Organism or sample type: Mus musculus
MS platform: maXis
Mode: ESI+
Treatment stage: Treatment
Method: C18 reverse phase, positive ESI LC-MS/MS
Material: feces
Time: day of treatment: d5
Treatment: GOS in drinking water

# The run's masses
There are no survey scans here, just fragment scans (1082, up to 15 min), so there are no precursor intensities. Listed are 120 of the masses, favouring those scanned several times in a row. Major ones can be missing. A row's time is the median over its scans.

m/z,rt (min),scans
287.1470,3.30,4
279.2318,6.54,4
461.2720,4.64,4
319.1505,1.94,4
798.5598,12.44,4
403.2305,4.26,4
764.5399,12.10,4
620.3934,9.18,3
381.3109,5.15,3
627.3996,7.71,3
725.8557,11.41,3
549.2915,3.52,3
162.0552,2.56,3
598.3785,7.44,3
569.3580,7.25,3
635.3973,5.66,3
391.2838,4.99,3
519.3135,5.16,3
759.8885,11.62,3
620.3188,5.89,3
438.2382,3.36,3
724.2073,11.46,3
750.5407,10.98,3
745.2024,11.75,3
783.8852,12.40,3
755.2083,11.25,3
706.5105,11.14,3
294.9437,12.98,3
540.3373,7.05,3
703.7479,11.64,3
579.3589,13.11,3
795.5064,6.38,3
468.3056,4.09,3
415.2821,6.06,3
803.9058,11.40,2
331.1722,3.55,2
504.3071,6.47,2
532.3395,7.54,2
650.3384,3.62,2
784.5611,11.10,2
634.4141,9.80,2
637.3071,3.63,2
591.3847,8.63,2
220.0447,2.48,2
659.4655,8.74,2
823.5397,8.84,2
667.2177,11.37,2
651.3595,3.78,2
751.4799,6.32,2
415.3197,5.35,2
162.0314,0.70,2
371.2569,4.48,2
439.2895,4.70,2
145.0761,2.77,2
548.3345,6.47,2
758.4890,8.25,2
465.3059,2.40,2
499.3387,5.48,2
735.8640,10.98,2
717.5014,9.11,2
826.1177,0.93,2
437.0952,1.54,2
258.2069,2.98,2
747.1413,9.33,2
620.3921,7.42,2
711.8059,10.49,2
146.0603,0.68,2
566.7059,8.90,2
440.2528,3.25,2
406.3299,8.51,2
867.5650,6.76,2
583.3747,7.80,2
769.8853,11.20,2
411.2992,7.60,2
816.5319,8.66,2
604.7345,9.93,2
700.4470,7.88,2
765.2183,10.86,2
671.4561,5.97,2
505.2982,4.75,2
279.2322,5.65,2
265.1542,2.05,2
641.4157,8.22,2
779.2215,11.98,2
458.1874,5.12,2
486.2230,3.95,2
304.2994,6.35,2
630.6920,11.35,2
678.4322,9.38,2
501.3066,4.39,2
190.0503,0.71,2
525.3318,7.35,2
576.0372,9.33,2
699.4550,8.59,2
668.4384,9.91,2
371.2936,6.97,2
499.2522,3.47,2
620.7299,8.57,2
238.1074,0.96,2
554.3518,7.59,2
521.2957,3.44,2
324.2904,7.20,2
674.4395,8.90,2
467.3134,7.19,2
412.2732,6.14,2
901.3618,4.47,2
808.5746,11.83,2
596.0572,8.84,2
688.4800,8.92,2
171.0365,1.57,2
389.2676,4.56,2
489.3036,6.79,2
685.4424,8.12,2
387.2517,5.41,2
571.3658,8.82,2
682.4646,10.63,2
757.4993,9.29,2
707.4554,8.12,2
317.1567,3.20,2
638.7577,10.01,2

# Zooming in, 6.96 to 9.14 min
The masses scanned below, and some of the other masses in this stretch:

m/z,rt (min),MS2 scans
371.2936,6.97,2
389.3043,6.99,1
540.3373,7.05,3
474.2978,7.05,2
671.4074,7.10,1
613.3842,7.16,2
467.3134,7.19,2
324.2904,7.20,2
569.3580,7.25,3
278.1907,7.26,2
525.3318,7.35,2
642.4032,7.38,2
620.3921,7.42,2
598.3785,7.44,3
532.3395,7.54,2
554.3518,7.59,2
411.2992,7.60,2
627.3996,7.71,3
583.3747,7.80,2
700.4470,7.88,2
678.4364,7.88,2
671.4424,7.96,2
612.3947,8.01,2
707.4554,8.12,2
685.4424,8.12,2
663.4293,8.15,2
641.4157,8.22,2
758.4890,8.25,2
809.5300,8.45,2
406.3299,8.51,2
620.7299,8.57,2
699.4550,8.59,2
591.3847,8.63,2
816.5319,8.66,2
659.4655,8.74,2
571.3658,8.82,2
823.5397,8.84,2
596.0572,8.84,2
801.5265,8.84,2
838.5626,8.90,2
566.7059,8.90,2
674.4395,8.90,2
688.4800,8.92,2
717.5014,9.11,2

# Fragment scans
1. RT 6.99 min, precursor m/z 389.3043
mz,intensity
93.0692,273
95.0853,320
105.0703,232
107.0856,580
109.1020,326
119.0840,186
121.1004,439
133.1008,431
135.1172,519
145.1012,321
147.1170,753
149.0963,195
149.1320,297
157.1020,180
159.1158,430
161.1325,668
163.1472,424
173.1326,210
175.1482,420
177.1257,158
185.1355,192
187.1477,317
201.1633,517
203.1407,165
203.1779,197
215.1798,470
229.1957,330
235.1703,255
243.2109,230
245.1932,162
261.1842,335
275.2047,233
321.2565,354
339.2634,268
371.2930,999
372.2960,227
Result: The ion is C25H41O3+. Likely class: Steroids and steroid derivatives.

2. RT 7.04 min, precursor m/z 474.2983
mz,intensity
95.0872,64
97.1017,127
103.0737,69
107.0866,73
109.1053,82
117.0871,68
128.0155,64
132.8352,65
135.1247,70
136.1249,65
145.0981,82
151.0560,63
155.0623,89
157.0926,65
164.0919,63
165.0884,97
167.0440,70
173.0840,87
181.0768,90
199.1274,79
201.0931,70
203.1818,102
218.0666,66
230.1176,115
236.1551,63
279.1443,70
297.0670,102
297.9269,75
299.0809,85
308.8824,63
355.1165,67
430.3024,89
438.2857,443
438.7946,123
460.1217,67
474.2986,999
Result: Ion formula probably C24H45NO6P+.

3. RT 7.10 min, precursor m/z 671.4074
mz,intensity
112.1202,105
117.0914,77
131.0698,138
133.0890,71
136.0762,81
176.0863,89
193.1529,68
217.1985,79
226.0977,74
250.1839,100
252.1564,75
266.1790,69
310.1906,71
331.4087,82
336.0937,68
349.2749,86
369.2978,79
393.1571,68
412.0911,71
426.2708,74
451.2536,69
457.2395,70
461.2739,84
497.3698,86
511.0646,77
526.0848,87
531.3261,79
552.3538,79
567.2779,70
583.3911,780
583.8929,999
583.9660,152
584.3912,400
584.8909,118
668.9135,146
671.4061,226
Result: Fragments with one fitting formula: 136.0762 C8H10NO+, 117.0914 C6H13O2+.

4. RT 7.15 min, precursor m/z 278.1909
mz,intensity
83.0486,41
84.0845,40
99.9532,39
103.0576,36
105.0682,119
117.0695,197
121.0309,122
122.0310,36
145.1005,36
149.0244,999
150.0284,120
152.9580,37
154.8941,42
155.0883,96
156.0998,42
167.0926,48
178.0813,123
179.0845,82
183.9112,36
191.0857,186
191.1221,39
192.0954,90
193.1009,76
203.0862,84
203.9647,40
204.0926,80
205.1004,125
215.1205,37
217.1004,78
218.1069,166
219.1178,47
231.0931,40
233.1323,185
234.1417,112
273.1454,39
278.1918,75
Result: Losses from the precursor: C2H7N to 233.1323. The ion is C20H24N+. Much of the strong signal is not assigned to this ion.

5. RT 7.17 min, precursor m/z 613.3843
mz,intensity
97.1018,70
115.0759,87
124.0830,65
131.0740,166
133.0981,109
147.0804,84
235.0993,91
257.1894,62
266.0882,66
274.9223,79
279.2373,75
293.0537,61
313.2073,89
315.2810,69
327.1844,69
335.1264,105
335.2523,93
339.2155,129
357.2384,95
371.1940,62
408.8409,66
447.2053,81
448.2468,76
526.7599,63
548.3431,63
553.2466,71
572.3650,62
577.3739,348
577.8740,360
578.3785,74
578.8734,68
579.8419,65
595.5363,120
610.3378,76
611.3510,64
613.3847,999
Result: Fragments with one fitting formula: 115.0759 C6H11O2+, 97.1018 C7H13+.

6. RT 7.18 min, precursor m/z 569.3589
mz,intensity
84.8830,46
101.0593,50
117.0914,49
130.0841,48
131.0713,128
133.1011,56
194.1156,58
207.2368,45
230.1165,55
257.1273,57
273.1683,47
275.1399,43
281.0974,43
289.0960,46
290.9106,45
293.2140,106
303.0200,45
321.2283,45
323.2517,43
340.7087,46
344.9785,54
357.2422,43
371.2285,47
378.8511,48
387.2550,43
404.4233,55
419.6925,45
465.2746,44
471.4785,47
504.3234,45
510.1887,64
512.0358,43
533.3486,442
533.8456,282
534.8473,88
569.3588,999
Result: Fragments with one fitting formula: 133.1011 C10H13+, 131.0713 C6H11O3+, 117.0914 C6H13O2+.

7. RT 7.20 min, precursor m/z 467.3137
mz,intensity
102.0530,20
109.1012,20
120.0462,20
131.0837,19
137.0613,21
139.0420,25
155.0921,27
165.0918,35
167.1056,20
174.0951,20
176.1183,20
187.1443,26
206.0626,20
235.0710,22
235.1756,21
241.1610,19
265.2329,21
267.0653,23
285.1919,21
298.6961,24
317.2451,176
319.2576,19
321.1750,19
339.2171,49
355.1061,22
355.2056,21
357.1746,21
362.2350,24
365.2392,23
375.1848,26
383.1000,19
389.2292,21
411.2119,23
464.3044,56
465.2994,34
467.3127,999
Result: Fragments with one fitting formula: 165.0918 C10H13O2+, 155.0921 C6H11N4O+, 109.1012 C8H13+.

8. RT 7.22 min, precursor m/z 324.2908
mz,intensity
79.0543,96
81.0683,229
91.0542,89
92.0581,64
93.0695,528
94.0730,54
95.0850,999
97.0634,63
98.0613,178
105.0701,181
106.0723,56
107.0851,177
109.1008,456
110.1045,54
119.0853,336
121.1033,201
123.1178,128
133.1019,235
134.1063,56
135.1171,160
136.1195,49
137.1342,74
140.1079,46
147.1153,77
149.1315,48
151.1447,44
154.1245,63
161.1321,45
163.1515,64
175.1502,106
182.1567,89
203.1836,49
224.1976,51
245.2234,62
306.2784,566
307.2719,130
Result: Ion C20H38NO2+, likely [M+H]+ of C20H37NO2; structure open.

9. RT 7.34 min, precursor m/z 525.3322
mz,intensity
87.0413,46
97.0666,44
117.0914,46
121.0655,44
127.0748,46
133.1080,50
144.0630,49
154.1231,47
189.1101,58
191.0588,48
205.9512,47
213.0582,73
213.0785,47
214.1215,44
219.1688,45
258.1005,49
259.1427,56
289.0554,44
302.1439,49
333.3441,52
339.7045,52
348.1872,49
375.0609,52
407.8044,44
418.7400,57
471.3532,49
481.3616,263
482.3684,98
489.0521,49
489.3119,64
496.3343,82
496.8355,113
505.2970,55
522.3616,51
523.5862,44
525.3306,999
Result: Losses from the precursor: 2 H2O to 489.3119. Fragments with one fitting formula: 154.1231 C9H16NO+, 121.0655 C8H9O+, 117.0914 C6H13O2+.

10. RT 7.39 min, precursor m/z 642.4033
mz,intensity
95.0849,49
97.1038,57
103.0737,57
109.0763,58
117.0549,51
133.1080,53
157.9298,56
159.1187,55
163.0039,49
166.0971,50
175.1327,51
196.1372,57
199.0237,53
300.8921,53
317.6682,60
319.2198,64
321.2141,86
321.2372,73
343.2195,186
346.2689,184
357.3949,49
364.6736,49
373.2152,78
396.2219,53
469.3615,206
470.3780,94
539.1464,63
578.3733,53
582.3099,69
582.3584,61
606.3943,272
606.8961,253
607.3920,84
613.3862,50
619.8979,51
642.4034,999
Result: Fragments with one fitting formula: 166.0971 C8H12N3O+, 117.0549 C5H9O3+, 109.0763 C6H9N2+, 95.0849 C7H11+.

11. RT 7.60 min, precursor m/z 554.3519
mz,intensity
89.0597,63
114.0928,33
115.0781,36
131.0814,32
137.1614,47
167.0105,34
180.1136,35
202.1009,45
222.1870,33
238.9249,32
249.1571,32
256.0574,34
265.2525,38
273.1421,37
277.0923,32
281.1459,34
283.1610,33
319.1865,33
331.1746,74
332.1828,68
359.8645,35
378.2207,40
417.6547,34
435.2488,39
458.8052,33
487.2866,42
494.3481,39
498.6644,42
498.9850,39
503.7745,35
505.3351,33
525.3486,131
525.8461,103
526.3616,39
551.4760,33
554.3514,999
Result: Fragments with one fitting formula: 131.0814 C5H11N2O2+, 89.0597 C4H9O2+. Often a marker: 89.0597 (polyethylene glycol unit); isomers are possible.

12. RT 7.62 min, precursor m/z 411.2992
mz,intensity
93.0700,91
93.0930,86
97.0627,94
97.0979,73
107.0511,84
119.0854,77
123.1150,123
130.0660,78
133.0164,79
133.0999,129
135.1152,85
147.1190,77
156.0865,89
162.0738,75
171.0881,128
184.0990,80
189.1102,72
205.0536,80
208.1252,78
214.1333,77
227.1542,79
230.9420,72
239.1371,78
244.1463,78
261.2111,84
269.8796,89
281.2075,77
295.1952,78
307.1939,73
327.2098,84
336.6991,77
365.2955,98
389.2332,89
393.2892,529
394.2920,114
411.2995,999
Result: Losses from the precursor: H2O to 393.2892, CH2O2 to 365.2955. Ion formula probably C26H39N2O2+. A better scan would help confirm this.

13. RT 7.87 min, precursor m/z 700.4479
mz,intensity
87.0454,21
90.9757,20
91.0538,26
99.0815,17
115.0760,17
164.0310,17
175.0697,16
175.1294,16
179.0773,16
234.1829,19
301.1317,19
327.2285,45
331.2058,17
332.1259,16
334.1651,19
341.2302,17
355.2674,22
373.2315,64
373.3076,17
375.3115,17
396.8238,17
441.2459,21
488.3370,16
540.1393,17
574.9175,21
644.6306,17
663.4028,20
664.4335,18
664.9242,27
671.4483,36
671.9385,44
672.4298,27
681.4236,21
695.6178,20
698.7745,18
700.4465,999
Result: Fragments with one fitting formula: 115.0760 C6H11O2+, 91.0538 C7H7+. Often a marker: 91.0538 (benzyl or tropylium); isomers are possible.

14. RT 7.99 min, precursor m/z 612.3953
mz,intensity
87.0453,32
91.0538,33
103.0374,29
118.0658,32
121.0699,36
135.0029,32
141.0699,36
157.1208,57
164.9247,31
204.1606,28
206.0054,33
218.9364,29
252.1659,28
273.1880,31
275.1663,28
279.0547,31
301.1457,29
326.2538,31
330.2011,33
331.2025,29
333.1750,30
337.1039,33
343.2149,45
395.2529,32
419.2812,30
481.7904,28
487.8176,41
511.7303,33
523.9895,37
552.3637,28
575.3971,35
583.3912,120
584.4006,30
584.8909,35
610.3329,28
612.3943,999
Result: Losses from the precursor: CO to 584.4006. Fragments with one fitting formula: 141.0699 C11H9+, 118.0658 C8H8N+, 91.0538 C7H7+. Often a marker: 91.0538 (benzyl or tropylium); isomers are possible.

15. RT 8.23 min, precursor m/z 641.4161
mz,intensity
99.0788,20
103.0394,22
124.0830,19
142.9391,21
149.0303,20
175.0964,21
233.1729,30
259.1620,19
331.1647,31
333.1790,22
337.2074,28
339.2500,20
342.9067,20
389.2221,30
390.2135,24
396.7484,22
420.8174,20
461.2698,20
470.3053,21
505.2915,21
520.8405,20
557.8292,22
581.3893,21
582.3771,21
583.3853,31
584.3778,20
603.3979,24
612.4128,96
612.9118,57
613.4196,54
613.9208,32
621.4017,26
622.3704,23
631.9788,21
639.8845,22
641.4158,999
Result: Losses from the precursor: CO to 613.4196. Fragments with one fitting formula: 103.0394 C4H7O3+.

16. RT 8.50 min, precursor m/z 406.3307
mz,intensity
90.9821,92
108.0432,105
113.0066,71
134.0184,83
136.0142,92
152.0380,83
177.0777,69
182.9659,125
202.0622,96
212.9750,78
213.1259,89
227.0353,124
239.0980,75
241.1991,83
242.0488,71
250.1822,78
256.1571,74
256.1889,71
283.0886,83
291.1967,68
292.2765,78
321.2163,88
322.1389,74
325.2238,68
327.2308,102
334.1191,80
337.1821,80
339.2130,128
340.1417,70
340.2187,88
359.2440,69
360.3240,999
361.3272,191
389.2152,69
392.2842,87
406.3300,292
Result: Losses from the precursor: CH2O2 to 360.3240. The ion is C25H44NO3+. A better scan would help confirm this.

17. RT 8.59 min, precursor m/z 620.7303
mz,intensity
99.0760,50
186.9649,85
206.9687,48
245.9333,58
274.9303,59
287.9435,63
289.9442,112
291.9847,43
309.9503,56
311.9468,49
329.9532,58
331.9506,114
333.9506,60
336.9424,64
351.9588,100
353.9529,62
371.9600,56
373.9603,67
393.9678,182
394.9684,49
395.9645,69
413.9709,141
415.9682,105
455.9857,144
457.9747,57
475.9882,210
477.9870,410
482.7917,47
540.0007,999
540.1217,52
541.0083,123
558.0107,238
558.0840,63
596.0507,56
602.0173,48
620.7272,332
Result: Reads as inorganic or metal-containing ion.

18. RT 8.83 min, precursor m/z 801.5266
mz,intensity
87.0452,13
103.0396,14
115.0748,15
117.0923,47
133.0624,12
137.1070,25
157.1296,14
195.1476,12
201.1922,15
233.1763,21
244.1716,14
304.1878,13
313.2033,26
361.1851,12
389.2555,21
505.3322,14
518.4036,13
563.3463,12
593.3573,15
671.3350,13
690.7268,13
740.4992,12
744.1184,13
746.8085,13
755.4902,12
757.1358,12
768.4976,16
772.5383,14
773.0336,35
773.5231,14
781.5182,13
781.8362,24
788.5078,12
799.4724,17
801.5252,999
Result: Losses from the precursor: HF to 781.5182. Fragments with one fitting formula: 137.1070 C8H13N2+, 103.0396 C4H7O3+.

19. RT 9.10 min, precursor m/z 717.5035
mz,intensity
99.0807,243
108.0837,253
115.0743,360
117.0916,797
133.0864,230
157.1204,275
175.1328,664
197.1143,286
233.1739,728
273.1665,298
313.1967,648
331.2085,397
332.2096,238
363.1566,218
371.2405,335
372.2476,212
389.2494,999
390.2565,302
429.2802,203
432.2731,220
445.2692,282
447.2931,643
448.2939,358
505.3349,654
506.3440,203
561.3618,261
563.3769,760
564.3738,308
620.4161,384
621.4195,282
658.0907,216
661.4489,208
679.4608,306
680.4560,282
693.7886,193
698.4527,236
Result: Fragments with one fitting formula: 133.0864 C6H13O3+, 117.0916 C6H13O2+, 99.0807 C6H11O+. Often a marker: 133.0864 (polyethylene glycol unit); isomers are possible.

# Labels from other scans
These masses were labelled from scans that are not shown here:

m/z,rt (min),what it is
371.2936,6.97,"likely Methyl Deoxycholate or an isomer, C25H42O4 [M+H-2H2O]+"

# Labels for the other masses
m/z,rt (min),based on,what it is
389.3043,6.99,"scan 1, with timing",probably [M+H-H2O]+ of the molecule that gives 371.2936 (likely Methyl Deoxycholate or an isomer)
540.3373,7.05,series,"likely a PEG-type polymer or detergent, in a series with steps of C2H4O"
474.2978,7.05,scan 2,"tentatively C24H45NO6P+, in a PEG-type series, so probably a contaminant"
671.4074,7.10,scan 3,unassigned
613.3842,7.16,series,"likely a PEG-type polymer or detergent, in a series with steps of C2H4O"
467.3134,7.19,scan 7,unassigned
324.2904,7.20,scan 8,probably C20H37NO2 [M+H]+
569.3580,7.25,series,"likely a PEG-type polymer or detergent, in a series with steps of C2H4O"
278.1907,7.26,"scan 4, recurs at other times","probably C20H24N+ (the spectrum may be mixed) (perhaps background, or a peak's tail)"
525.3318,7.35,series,"likely a PEG-type polymer or detergent, in a series with steps of C2H4O"
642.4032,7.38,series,"likely a PEG-type polymer or detergent, in a series with steps of C2H4O"
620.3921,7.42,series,"likely a PEG-type polymer or detergent, in a series with steps of C2H4O"
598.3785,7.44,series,"likely a PEG-type polymer or detergent, in a series with steps of C2H4O"
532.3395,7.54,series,"likely a PEG-type polymer or detergent, in a series with steps of C2H4O"
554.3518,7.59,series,"likely a PEG-type polymer or detergent, in a series with steps of C2H4O"
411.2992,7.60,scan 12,tentatively C26H39N2O2+
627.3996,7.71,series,"likely a PEG-type polymer or detergent, in a series with steps of C2H4O"
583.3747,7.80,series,"likely a PEG-type polymer or detergent, in a series with steps of C2H4O"
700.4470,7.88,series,"likely a PEG-type polymer or detergent, in a series with steps of C2H4O"
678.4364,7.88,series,"likely a PEG-type polymer or detergent, in a series with steps of C2H4O"
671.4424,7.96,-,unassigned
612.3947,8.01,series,"likely a PEG-type polymer or detergent, in a series with steps of C2H4O"
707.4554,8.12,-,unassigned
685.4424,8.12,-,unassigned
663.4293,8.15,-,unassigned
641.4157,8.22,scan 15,unassigned
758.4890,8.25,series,"likely a PEG-type polymer or detergent, in a series with steps of C2H4O"
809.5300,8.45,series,"likely a PEG-type polymer or detergent, in a series with steps of C2H4O"
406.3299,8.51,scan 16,probably C25H44NO3+
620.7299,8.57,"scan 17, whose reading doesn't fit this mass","likely a PEG-type polymer or detergent, in a series with steps of C2H4O"
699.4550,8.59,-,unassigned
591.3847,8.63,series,"likely a PEG-type polymer or detergent, in a series with steps of C2H4O"
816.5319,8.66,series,"likely a PEG-type polymer or detergent, in a series with steps of C2H4O"
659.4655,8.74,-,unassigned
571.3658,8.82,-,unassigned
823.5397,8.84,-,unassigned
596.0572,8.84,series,"likely a PEG-type polymer or detergent, in a series with steps of C2H4O"
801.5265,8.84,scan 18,unassigned
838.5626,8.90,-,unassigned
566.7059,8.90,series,"likely a PEG-type polymer or detergent, in a series with steps of C2H4O"
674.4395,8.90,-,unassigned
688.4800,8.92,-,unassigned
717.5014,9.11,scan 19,unassigned

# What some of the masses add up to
- At 6.97 min, 2 masses probably come from one molecule, likely Methyl Deoxycholate or an isomer (C25H42O4): 371.2936 [M+H-2H2O]+ and 389.3043 [M+H-H2O]+.